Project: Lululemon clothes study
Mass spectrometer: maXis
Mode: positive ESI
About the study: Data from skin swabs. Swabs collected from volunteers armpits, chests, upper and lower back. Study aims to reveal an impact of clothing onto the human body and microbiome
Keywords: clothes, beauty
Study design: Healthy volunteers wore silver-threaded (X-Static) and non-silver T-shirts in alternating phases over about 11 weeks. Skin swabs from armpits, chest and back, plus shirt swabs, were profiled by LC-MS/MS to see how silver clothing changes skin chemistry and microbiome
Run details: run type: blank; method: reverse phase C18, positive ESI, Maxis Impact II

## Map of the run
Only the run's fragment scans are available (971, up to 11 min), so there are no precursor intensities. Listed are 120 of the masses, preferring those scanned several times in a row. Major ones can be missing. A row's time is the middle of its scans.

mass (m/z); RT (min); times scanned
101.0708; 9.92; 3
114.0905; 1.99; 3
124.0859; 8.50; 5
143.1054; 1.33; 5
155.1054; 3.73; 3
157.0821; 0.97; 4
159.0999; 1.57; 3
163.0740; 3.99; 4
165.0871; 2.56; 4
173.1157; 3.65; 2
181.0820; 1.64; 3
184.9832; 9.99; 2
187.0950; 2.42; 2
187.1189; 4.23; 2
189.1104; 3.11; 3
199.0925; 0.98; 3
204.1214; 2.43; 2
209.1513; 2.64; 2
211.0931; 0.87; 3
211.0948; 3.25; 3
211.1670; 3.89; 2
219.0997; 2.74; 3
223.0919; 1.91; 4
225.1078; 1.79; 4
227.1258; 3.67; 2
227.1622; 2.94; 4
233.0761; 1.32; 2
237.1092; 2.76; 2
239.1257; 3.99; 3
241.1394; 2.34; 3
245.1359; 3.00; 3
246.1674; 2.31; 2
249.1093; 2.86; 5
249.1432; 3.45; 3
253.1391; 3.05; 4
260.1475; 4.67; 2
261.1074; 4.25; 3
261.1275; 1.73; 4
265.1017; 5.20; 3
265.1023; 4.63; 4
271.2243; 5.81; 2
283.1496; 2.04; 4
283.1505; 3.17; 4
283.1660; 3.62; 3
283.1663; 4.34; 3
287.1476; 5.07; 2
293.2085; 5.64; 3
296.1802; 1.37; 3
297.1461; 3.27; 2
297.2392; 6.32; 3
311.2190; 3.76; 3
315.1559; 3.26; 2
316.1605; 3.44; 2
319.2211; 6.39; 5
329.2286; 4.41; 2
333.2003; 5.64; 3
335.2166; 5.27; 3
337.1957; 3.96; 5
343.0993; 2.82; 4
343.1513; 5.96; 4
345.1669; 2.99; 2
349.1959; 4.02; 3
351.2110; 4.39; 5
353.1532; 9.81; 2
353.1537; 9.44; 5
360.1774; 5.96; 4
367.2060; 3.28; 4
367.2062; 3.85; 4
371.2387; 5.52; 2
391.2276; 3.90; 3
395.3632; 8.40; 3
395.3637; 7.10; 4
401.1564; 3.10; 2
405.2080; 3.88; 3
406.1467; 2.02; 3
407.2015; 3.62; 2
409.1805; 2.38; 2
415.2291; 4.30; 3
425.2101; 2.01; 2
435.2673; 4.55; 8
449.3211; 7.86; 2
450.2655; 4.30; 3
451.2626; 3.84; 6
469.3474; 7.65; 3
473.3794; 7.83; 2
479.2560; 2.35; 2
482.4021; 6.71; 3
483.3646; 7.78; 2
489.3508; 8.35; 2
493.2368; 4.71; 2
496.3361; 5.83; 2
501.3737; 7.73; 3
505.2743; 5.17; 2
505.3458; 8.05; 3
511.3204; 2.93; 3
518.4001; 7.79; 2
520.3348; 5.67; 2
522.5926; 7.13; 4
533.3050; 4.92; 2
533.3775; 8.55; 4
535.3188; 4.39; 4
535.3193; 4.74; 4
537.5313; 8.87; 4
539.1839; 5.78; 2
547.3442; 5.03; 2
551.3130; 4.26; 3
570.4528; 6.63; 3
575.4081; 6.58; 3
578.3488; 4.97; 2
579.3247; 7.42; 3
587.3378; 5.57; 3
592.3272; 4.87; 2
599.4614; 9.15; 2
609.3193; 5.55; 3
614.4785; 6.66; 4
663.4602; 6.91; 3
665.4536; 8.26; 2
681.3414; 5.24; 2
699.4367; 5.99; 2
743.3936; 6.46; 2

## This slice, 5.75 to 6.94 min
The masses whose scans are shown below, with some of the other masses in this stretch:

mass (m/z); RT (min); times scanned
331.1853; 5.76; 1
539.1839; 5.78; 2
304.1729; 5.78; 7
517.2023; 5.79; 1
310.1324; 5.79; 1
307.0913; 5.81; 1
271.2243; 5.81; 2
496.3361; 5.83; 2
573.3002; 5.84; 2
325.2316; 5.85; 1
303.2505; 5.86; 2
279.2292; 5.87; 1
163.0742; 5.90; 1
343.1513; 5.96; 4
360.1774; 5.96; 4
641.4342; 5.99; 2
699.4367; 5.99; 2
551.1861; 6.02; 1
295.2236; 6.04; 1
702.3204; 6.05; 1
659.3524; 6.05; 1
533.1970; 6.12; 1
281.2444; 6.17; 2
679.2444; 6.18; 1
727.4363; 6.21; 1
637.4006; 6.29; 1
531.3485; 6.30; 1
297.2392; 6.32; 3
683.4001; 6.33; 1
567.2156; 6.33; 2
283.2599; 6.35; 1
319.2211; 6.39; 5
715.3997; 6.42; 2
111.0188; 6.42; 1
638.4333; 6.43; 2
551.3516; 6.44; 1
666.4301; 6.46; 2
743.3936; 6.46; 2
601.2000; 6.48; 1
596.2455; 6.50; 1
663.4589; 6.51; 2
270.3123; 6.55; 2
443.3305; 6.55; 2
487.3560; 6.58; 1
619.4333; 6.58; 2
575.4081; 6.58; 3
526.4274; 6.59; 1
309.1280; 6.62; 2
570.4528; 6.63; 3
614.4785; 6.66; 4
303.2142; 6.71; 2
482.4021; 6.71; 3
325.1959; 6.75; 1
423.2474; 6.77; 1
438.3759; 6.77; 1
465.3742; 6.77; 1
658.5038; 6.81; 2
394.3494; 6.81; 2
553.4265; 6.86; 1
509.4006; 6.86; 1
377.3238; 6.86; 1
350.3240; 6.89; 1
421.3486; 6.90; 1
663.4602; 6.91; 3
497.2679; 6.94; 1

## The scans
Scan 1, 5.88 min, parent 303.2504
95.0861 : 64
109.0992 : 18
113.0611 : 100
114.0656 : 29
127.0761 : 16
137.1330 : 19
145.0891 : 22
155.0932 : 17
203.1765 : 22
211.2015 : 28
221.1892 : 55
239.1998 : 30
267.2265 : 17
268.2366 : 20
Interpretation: Tentative composition C17H35O4+. This scan alone may not settle the call.

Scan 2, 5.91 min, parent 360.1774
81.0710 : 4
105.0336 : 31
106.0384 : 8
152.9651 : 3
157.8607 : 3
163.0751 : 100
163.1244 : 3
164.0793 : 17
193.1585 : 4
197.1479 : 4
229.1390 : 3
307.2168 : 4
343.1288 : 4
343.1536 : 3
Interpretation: Tentative composition C20H26NO5+. This scan alone may not settle the call. (p = 0.88).
Peak assignments:
- 163.0751: C10H11O2+
- 105.0336: C7H5O+

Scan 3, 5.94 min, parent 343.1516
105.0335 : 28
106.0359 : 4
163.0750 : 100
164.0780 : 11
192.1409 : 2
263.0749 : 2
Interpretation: [M+H]+ of C20H22O5; best candidate, uncertain: Di(propylene glycol) dibenzoate, CC(COCC(C)OC(=O)c1ccccc1)OC(=O)c1ccccc1. This scan alone may not settle the call. (p = 0.59).
Structure candidates for C20H22O5 [M+H]+, most likely first:
- Di(propylene glycol) dibenzoate, CC(COCC(C)OC(=O)c1ccccc1)OC(=O)c1ccccc1 59%
- 2-(2-benzoyloxypropoxy)propyl benzoate, CC(COC(=O)c1ccccc1)OCC(C)OC(=O)c1ccccc1 8%
- 3-(3-benzoyloxypropoxy)propyl benzoate, O=C(OCCCOCCCOC(=O)c1ccccc1)c1ccccc1 4%
- something else 29%
Peak assignments:
- 163.0750: C10H11O2+
- 105.0335: C7H5O+

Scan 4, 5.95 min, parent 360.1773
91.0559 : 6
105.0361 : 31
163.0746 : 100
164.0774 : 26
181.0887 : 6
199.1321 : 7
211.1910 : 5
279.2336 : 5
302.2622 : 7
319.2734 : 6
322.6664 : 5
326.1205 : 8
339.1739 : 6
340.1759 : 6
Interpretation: Elutes with scan 3, and together they fit one molecule, C20H22O5, as [M+H]+ there and [M+NH4]+ here. So this ion is probably C20H26NO5+.
Peak assignments:
- 199.1321: C11H19O3+
- 163.0746: C10H11O2+
- 91.0559: C7H7+

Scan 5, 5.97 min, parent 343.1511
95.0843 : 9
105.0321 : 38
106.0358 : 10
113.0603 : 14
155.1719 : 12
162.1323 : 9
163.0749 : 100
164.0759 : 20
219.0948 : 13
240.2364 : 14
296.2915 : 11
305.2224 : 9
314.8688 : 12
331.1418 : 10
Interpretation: Likely Di(propylene glycol) dibenzoate, CC(COCC(C)OC(=O)c1ccccc1)OC(=O)c1ccccc1 or a close isomer (C20H22O5, [M+H]+). (p = 0.75). Class: Benzene and substituted derivatives.
Structure candidates for C20H22O5 [M+H]+, most likely first:
- Di(propylene glycol) dibenzoate, CC(COCC(C)OC(=O)c1ccccc1)OC(=O)c1ccccc1 43%
- 2-(2-benzoyloxypropoxy)propyl benzoate, CC(COC(=O)c1ccccc1)OCC(C)OC(=O)c1ccccc1 6%
- 3-(3-benzoyloxypropoxy)propyl benzoate, O=C(OCCCOCCCOC(=O)c1ccccc1)c1ccccc1 5%
- something else 46%
Peak assignments:
- 163.0749: C10H11O2+
- 113.0603: C6H9O2+
- 105.0321: C7H5O+
- 95.0843: C7H11+

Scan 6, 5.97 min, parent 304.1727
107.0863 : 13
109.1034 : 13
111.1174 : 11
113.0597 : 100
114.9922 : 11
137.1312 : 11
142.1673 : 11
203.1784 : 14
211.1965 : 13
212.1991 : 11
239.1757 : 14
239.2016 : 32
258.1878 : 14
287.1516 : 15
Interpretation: C14H26NO6+; most likely C14H22O6 as [M+NH4]+. No structure assigned. This scan alone may not settle the call. (p = 0.75).
Structure candidates for C14H22O6 [M+NH4]+, most likely first:
- C=C(C)C(=O)OCCOCCOCCOC(=O)C(=C)C 36%
- CC=CC(=O)OCCOCCOCCOC(=O)C=CC 3%
- something else 61%
Peak assignments:
- 287.1516: C14H23O6+
- 137.1312: C10H17+
- 113.0597: C6H9O2+
- 111.1174: C8H15+
- 107.0863: C8H11+

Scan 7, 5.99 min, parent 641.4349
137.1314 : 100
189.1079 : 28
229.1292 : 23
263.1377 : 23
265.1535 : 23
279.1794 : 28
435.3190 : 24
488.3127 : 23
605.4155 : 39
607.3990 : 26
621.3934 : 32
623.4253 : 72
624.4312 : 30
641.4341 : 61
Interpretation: Mass differences fit H2O to 623.4253, 2 H2O to 605.4155.

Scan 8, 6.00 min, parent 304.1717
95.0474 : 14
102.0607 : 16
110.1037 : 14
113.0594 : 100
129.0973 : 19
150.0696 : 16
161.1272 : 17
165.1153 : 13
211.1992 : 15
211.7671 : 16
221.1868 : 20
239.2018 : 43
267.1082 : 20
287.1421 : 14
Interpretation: Tentative composition C14H26NO6+. This scan alone may not settle the call. Much of the strong signal is not assigned to this ion.

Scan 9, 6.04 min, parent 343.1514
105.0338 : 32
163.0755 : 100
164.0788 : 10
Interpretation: [M+H]+ of C20H22O5; best candidate, uncertain: Di(propylene glycol) dibenzoate, CC(COCC(C)OC(=O)c1ccccc1)OC(=O)c1ccccc1. (p = 0.61). Class: Benzene and substituted derivatives.
Structure candidates for C20H22O5 [M+H]+, most likely first:
- Di(propylene glycol) dibenzoate, CC(COCC(C)OC(=O)c1ccccc1)OC(=O)c1ccccc1 61%
- 2-(2-benzoyloxypropoxy)propyl benzoate, CC(COC(=O)c1ccccc1)OCC(C)OC(=O)c1ccccc1 11%
- 3-(3-benzoyloxypropoxy)propyl benzoate, O=C(OCCCOCCCOC(=O)c1ccccc1)c1ccccc1 10%
- 2-(1-benzoyloxypropan-2-yloxy)propyl benzoate, CC(COC(=O)c1ccccc1)OC(C)COC(=O)c1ccccc1 9%
- something else 9%
Peak assignments:
- 163.0755: C10H11O2+
- 105.0338: C7H5O+

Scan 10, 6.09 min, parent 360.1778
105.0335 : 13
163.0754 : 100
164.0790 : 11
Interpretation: Elutes with scan 5, and together they fit one molecule, C20H22O5, as [M+H]+ there and [M+NH4]+ here. [M+NH4]+ of C20H22O5; best candidate, uncertain: Di(propylene glycol) dibenzoate, CC(COCC(C)OC(=O)c1ccccc1)OC(=O)c1ccccc1. (p = 0.63). Class: Benzene and substituted derivatives.
Structure candidates for C20H22O5 [M+NH4]+, most likely first:
- Di(propylene glycol) dibenzoate, CC(COCC(C)OC(=O)c1ccccc1)OC(=O)c1ccccc1 63%
- 2-(2-benzoyloxypropoxy)propyl benzoate, CC(COC(=O)c1ccccc1)OCC(C)OC(=O)c1ccccc1 14%
- 2-(1-benzoyloxypropan-2-yloxy)propyl benzoate, CC(COC(=O)c1ccccc1)OC(C)COC(=O)c1ccccc1 6%
- 3-(3-benzoyloxypropoxy)propyl benzoate, O=C(OCCCOCCCOC(=O)c1ccccc1)c1ccccc1 4%
- something else 13%
Peak assignments:
- 163.0754: C10H11O2+
- 105.0335: C7H5O+

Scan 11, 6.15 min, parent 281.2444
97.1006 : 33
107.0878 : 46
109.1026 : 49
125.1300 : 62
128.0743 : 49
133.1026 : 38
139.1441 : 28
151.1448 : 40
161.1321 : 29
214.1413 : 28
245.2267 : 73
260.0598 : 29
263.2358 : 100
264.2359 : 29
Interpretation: Tentative composition C18H33O2+. Much of the strong signal is not assigned to this ion.

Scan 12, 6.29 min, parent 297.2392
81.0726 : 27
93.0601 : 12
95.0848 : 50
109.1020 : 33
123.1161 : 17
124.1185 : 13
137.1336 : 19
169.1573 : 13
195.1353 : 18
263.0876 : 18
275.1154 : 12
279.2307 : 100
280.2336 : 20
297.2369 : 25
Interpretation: Tentative composition C18H33O3+. (p = 0.68).
Peak assignments:
- 279.2307: C18H31O2+
- 169.1573: C11H21O+
- 137.1336: C10H17+
- 123.1161: C9H15+
- 109.1020: C8H13+
- 95.0848: C7H11+

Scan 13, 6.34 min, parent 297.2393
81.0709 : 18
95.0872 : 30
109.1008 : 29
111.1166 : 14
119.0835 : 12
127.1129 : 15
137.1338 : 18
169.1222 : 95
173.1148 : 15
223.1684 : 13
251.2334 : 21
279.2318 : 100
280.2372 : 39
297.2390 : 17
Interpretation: Tentative composition C18H33O3+. (p = 0.57).
Peak assignments:
- 279.2318: C18H31O2+
- 223.1684: C14H23O2+
- 169.1222: C10H17O2+
- 137.1338: C10H17+
- 127.1129: C8H15O+
- 111.1166: C8H15+
- 109.1008: C8H13+
- 95.0872: C7H11+
- 81.0709: C6H9+

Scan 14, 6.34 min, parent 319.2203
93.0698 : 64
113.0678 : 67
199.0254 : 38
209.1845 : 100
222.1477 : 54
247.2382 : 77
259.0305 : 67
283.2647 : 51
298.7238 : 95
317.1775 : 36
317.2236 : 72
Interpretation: Tentative composition C18H32NaO3+. Another ion of the same compound would help confirm this.

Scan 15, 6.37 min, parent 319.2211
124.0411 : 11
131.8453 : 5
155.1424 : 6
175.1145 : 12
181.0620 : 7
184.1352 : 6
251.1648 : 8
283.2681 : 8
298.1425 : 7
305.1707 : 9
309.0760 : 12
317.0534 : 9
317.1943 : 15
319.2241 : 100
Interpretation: Ion formula C18H32NaO3+; adduct and structure open. Another ion of the same compound would help confirm this.

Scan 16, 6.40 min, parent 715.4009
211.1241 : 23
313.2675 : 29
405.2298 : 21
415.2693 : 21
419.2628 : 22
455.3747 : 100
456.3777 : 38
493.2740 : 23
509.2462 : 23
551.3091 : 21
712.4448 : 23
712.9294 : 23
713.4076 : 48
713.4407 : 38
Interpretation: Not annotated.

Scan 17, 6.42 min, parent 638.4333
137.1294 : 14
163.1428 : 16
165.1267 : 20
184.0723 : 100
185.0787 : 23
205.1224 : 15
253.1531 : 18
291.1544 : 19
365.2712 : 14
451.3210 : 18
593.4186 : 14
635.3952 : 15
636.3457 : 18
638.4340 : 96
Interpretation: Tentative composition C32H65NO9P+. This scan alone may not settle the call. (p = 0.72).
Peak assignments:
- 638.4340: C32H65NO9P+ (precursor)
- 593.4186: C31H62O8P+
- 451.3210: C23H48O6P+
- 205.1224: C13H17O2+
- 185.0787: C9H13O4+
- 184.0723: C5H15NO4P+
- 165.1267: C11H17O+

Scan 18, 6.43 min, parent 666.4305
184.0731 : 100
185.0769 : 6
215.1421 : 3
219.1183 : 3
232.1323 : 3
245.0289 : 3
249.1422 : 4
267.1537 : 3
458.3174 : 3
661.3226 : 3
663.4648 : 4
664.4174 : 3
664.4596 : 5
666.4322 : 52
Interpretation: Probably PC 25:1;O2, C33H64NO10P, as [M+H]+. (p = 0.77).
Peak assignments:
- 666.4322: C33H65NO10P+ (precursor)
- 184.0731: C5H15NO4P+

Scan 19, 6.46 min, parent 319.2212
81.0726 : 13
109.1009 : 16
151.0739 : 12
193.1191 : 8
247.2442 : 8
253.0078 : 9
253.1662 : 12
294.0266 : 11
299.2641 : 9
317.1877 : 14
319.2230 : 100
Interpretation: Tentative composition C18H32NaO3+. Another ion of the same compound would help confirm this.

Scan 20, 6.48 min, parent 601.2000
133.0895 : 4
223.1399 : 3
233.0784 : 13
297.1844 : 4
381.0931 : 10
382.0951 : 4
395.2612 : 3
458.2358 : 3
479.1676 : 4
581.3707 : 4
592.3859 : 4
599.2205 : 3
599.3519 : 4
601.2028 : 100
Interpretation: Unknown.

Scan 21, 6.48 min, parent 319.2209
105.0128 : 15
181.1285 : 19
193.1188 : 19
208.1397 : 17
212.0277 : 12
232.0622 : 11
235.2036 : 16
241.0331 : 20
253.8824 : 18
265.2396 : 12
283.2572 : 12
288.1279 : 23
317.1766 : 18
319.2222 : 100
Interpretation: Tentative composition C18H32NaO3+. Another ion of the same compound would help confirm this. Much of the strong signal is not assigned to this ion.

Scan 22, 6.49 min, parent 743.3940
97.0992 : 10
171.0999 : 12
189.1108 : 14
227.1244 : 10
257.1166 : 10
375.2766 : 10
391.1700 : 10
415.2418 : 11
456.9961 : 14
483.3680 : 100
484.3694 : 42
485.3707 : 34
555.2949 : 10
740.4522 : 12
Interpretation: Probably PI 25:1;O2, C34H63O15P, as [M+H]+. (p = 0.83).
Peak assignments:
- 485.3707: C28H54O4P+
- 483.3680: C28H51O6+
- 415.2418: C18H40O8P+
- 375.2766: C20H39O6+
- 189.1108: C9H17O4+
- 171.0999: C9H15O3+

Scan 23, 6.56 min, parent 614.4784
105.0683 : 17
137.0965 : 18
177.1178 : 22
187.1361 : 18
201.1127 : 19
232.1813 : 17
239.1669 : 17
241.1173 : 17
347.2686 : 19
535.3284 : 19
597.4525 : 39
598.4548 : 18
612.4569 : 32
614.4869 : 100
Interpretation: Ion formula C31H68NO10+; adduct and structure open. This scan alone may not settle the call.

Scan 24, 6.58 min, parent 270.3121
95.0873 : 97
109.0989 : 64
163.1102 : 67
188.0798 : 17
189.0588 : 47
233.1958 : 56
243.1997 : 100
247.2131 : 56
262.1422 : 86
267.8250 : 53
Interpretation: Tentative composition C18H40N+. This scan alone may not settle the call.

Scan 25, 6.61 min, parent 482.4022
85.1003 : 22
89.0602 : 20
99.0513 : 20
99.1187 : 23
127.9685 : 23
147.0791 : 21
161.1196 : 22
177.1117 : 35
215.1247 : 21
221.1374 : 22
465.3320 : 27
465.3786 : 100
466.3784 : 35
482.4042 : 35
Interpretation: Tentative composition C25H56NO7+. This scan alone may not settle the call. (p = 0.74).
Peak assignments:
- 482.4042: C25H56NO7+ (precursor)
- 466.3784: C24H52NO7+
- 465.3786: C25H53O7+
- 147.0791: C10H11O+
- 99.1187: C7H15+
- 85.1003: C6H13+

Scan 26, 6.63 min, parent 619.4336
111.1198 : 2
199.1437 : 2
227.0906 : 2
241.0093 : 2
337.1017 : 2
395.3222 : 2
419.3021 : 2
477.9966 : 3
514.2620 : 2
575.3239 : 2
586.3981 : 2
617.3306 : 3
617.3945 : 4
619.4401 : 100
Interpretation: Tentative composition C31H64NaO10+. Another ion of the same compound would help confirm this.

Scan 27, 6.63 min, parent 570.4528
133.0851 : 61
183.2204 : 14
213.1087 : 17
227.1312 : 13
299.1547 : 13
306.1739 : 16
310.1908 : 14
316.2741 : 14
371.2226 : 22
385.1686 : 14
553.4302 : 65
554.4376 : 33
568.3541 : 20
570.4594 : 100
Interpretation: Tentative composition C29H64NO9+. This scan alone may not settle the call.

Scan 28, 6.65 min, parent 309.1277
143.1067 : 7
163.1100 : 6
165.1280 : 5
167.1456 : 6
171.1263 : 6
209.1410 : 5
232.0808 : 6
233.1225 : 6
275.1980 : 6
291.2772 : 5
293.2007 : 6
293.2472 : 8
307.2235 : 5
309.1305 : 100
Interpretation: Tentative composition C14H22NaO6+. Another ion of the same compound would help confirm this.

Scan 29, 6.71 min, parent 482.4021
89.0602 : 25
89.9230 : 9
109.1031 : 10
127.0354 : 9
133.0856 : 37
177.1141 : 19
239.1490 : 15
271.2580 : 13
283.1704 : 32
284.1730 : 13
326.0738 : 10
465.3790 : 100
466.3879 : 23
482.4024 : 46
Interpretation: C25H56NO7+; most likely C25H52O7 as [M+NH4]+. No structure assigned. (p = 0.79). Class: Organooxygen compounds. This scan alone may not settle the call.
Structure candidates for C25H52O7 [M+NH4]+, most likely first:
- CCCCCCCCCCCCCOCCOCCOCCOCCOCCOCCO 27%
- CC(C)CCCCCCCCCCOCCOCCOCCOCCOCCOCCO 12%
- something else 61%
Peak assignments:
- 482.4024: C25H56NO7+ (precursor)
- 465.3790: C25H53O7+
- 239.1490: C10H23O6+
- 109.1031: C8H13+

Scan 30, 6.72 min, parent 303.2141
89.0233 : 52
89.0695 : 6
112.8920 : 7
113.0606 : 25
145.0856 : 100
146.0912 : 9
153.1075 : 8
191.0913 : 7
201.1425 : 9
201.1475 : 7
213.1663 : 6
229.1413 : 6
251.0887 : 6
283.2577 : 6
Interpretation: [M+H]+ of C16H30O5; best candidate, uncertain: dibutyl 2-butoxybutanedioate, CCCCOC(=O)CC(OCCCC)C(=O)OCCCC. (p = 0.68).
Structure candidates for C16H30O5 [M+H]+, most likely first:
- dibutyl 2-butoxybutanedioate, CCCCOC(=O)CC(OCCCC)C(=O)OCCCC 68%
- bis(2-methylpropyl) 2-(2-methylpropoxy)butanedioate, CC(C)COC(=O)CC(OCC(C)C)C(=O)OCC(C)C 3%
- something else 29%
Peak assignments:
- 229.1413: C12H21O4+
- 213.1663: C16H21+
- 201.1475: C11H21O3+
- 191.0913: C8H15O5+
- 145.0856: C7H13O3+
- 113.0606: C6H9O2+
- 89.0233: C3H5O3+

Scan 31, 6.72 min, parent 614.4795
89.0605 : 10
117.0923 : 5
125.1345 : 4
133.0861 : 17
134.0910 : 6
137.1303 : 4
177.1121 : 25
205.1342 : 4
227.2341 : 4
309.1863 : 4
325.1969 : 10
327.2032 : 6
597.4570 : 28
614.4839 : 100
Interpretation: C31H68NO10+; most likely C31H64O10 as [M+NH4]+. No structure assigned. This scan alone may not settle the call. (p = 0.71).
Structure candidates for C31H64O10 [M+NH4]+, most likely first:
- CCCCCCCCCCCCCOCCOCCOCCOCCOCCOCCOCCOCCOCCO 32%
- CC(C)CCCCCCCCCCOCCOCCOCCOCCOCCOCCOCCOCCOCCO 3%
- CCCCCCCOCCOCCOCCOCCOCCOCCOCCOCCOCCOCCCCCC 3%
- something else 62%
Peak assignments:
- 614.4839: C31H68NO10+ (precursor)
- 597.4570: C31H65O10+
- 327.2032: C14H31O8+
- 177.1121: C8H17O4+
- 133.0861: C6H13O3+
- 117.0923: C6H13O2+
- 89.0605: C4H9O2+

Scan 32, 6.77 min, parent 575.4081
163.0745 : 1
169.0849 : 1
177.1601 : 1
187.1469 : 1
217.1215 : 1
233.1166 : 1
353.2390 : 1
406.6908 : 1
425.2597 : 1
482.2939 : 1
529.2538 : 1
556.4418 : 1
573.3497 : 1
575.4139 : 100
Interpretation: Tentative composition C29H60NaO9+. Another ion of the same compound would help confirm this.

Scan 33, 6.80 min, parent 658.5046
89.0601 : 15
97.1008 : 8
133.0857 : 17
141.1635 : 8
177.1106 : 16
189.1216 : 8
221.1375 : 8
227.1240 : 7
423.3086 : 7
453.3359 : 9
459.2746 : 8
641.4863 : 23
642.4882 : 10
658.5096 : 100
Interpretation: Tentative composition C33H72NO11+. This scan alone may not settle the call. (p = 0.85).
Peak assignments:
- 658.5096: C33H72NO11+ (precursor)
- 641.4863: C33H69O11+
- 221.1375: C10H21O5+
- 177.1106: C8H17O4+
- 141.1635: C10H21+
- 133.0857: C6H13O3+
- 97.1008: C7H13+
- 89.0601: C4H9O2+

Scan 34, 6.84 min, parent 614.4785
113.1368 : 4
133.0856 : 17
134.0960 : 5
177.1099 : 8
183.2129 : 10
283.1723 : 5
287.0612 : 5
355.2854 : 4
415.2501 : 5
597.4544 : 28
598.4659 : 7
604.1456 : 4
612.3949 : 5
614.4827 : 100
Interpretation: Tentative composition C31H68NO10+. This scan alone may not settle the call.

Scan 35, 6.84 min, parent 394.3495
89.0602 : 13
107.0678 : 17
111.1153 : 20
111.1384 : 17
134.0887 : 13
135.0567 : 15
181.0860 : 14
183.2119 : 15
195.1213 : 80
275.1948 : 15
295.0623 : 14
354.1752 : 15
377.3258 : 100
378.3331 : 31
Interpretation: Ion formula C21H48NO5+; adduct and structure open. This scan alone may not settle the call.

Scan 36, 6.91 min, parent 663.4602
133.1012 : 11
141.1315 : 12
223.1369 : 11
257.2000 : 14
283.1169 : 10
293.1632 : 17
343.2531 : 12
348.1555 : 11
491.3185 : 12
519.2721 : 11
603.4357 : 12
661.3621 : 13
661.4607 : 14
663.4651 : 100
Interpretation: Tentative composition C33H68NaO11+. Another ion of the same compound would help confirm this.

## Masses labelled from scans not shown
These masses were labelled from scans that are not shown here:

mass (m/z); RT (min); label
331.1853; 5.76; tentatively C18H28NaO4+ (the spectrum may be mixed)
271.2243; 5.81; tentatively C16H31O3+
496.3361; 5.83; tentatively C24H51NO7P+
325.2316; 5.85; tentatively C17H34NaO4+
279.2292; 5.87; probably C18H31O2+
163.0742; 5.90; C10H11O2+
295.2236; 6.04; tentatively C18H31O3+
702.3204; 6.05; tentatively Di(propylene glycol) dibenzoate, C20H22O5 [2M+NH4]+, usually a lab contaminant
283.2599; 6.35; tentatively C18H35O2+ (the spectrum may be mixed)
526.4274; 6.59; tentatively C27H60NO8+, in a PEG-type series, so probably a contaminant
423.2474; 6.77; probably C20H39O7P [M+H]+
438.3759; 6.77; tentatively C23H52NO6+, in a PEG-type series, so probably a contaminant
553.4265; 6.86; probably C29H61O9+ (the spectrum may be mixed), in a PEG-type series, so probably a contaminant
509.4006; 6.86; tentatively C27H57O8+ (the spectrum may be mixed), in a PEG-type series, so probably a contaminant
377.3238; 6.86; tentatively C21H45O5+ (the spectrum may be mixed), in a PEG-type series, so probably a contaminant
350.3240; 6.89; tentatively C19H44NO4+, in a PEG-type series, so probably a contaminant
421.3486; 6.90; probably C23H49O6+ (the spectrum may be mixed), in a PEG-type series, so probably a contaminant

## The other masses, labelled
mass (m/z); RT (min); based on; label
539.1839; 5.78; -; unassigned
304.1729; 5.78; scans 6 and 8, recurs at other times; probably C14H22O6 [M+NH4]+ (perhaps background, or a peak's tail)
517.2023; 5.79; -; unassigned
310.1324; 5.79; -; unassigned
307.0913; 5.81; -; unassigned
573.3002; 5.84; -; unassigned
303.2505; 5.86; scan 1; tentatively C17H35O4+
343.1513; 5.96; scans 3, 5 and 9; likely Di(propylene glycol) dibenzoate or an isomer, C20H22O5 [M+H]+, usually a lab contaminant
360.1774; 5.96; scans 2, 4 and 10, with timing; probably [M+NH4]+ of the molecule that gives 343.1513 (likely Di(propylene glycol) dibenzoate or an isomer), usually a lab contaminant
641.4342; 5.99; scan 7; unassigned
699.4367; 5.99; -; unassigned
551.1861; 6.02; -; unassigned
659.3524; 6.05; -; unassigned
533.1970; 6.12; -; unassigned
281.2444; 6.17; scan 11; tentatively C18H33O2+ (the spectrum may be mixed)
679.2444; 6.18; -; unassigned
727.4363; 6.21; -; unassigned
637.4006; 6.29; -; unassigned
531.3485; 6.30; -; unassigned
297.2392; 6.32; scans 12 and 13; tentatively C18H33O3+
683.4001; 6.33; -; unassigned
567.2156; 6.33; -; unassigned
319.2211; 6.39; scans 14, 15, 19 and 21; tentatively C18H32NaO3+
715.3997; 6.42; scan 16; unassigned
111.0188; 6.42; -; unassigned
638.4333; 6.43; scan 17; tentatively C32H65NO9P+
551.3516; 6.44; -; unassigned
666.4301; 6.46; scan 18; likely PC 25:1;O2, C33H64NO10P [M+H]+
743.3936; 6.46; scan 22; likely PI 25:1;O2, C34H63O15P [M+H]+
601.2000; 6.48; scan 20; unassigned
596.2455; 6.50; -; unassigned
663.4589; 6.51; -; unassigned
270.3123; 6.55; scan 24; tentatively C18H40N+
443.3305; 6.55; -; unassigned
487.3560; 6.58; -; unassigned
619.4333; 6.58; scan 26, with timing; probably [M+Na]+ of the molecule that gives 614.4785 (C31H64O10), in a PEG-type series, so probably a contaminant
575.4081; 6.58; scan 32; tentatively C29H60NaO9+
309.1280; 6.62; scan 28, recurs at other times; tentatively C14H22NaO6+ (perhaps background, or a peak's tail)
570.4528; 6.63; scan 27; tentatively C29H64NO9+, in a PEG-type series, so probably a contaminant
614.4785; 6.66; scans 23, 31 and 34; probably C31H64O10 [M+NH4]+, in a PEG-type series, so probably a contaminant
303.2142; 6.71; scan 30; tentatively dibutyl 2-butoxybutanedioate, C16H30O5 [M+H]+, usually a lab contaminant
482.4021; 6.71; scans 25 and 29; probably C25H52O7 [M+NH4]+, in a PEG-type series, so probably a contaminant
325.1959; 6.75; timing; probably [M+Na]+ of the molecule that gives 303.2142 (tentatively dibutyl 2-butoxybutanedioate), usually a lab contaminant
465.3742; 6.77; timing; probably [M+H]+ of the molecule that gives 482.4021 (C25H52O7), in a PEG-type series, so probably a contaminant
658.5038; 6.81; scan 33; tentatively C33H72NO11+, in a PEG-type series, so probably a contaminant
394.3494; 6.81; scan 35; probably C21H48NO5+, in a PEG-type series, so probably a contaminant
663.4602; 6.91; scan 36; tentatively C33H68NaO11+
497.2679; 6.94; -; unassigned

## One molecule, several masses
- At 5.96 min, 2 masses probably come from one molecule, likely Di(propylene glycol) dibenzoate or an isomer (C20H22O5), usually a lab contaminant: 343.1513 [M+H]+ and 360.1774 [M+NH4]+.
- At 6.66 min, 2 masses probably come from one molecule, C31H64O10, in a PEG-type series, so probably a contaminant: 614.4785 [M+NH4]+ and 619.4333 [M+Na]+.
- At 6.71 min, 2 masses probably come from one molecule, tentatively dibutyl 2-butoxybutanedioate (C16H30O5), usually a lab contaminant: 303.2142 [M+H]+ and 325.1959 [M+Na]+.
- At 6.71 min, 2 masses probably come from one molecule, C25H52O7, in a PEG-type series, so probably a contaminant: 482.4021 [M+NH4]+ and 465.3742 [M+H]+.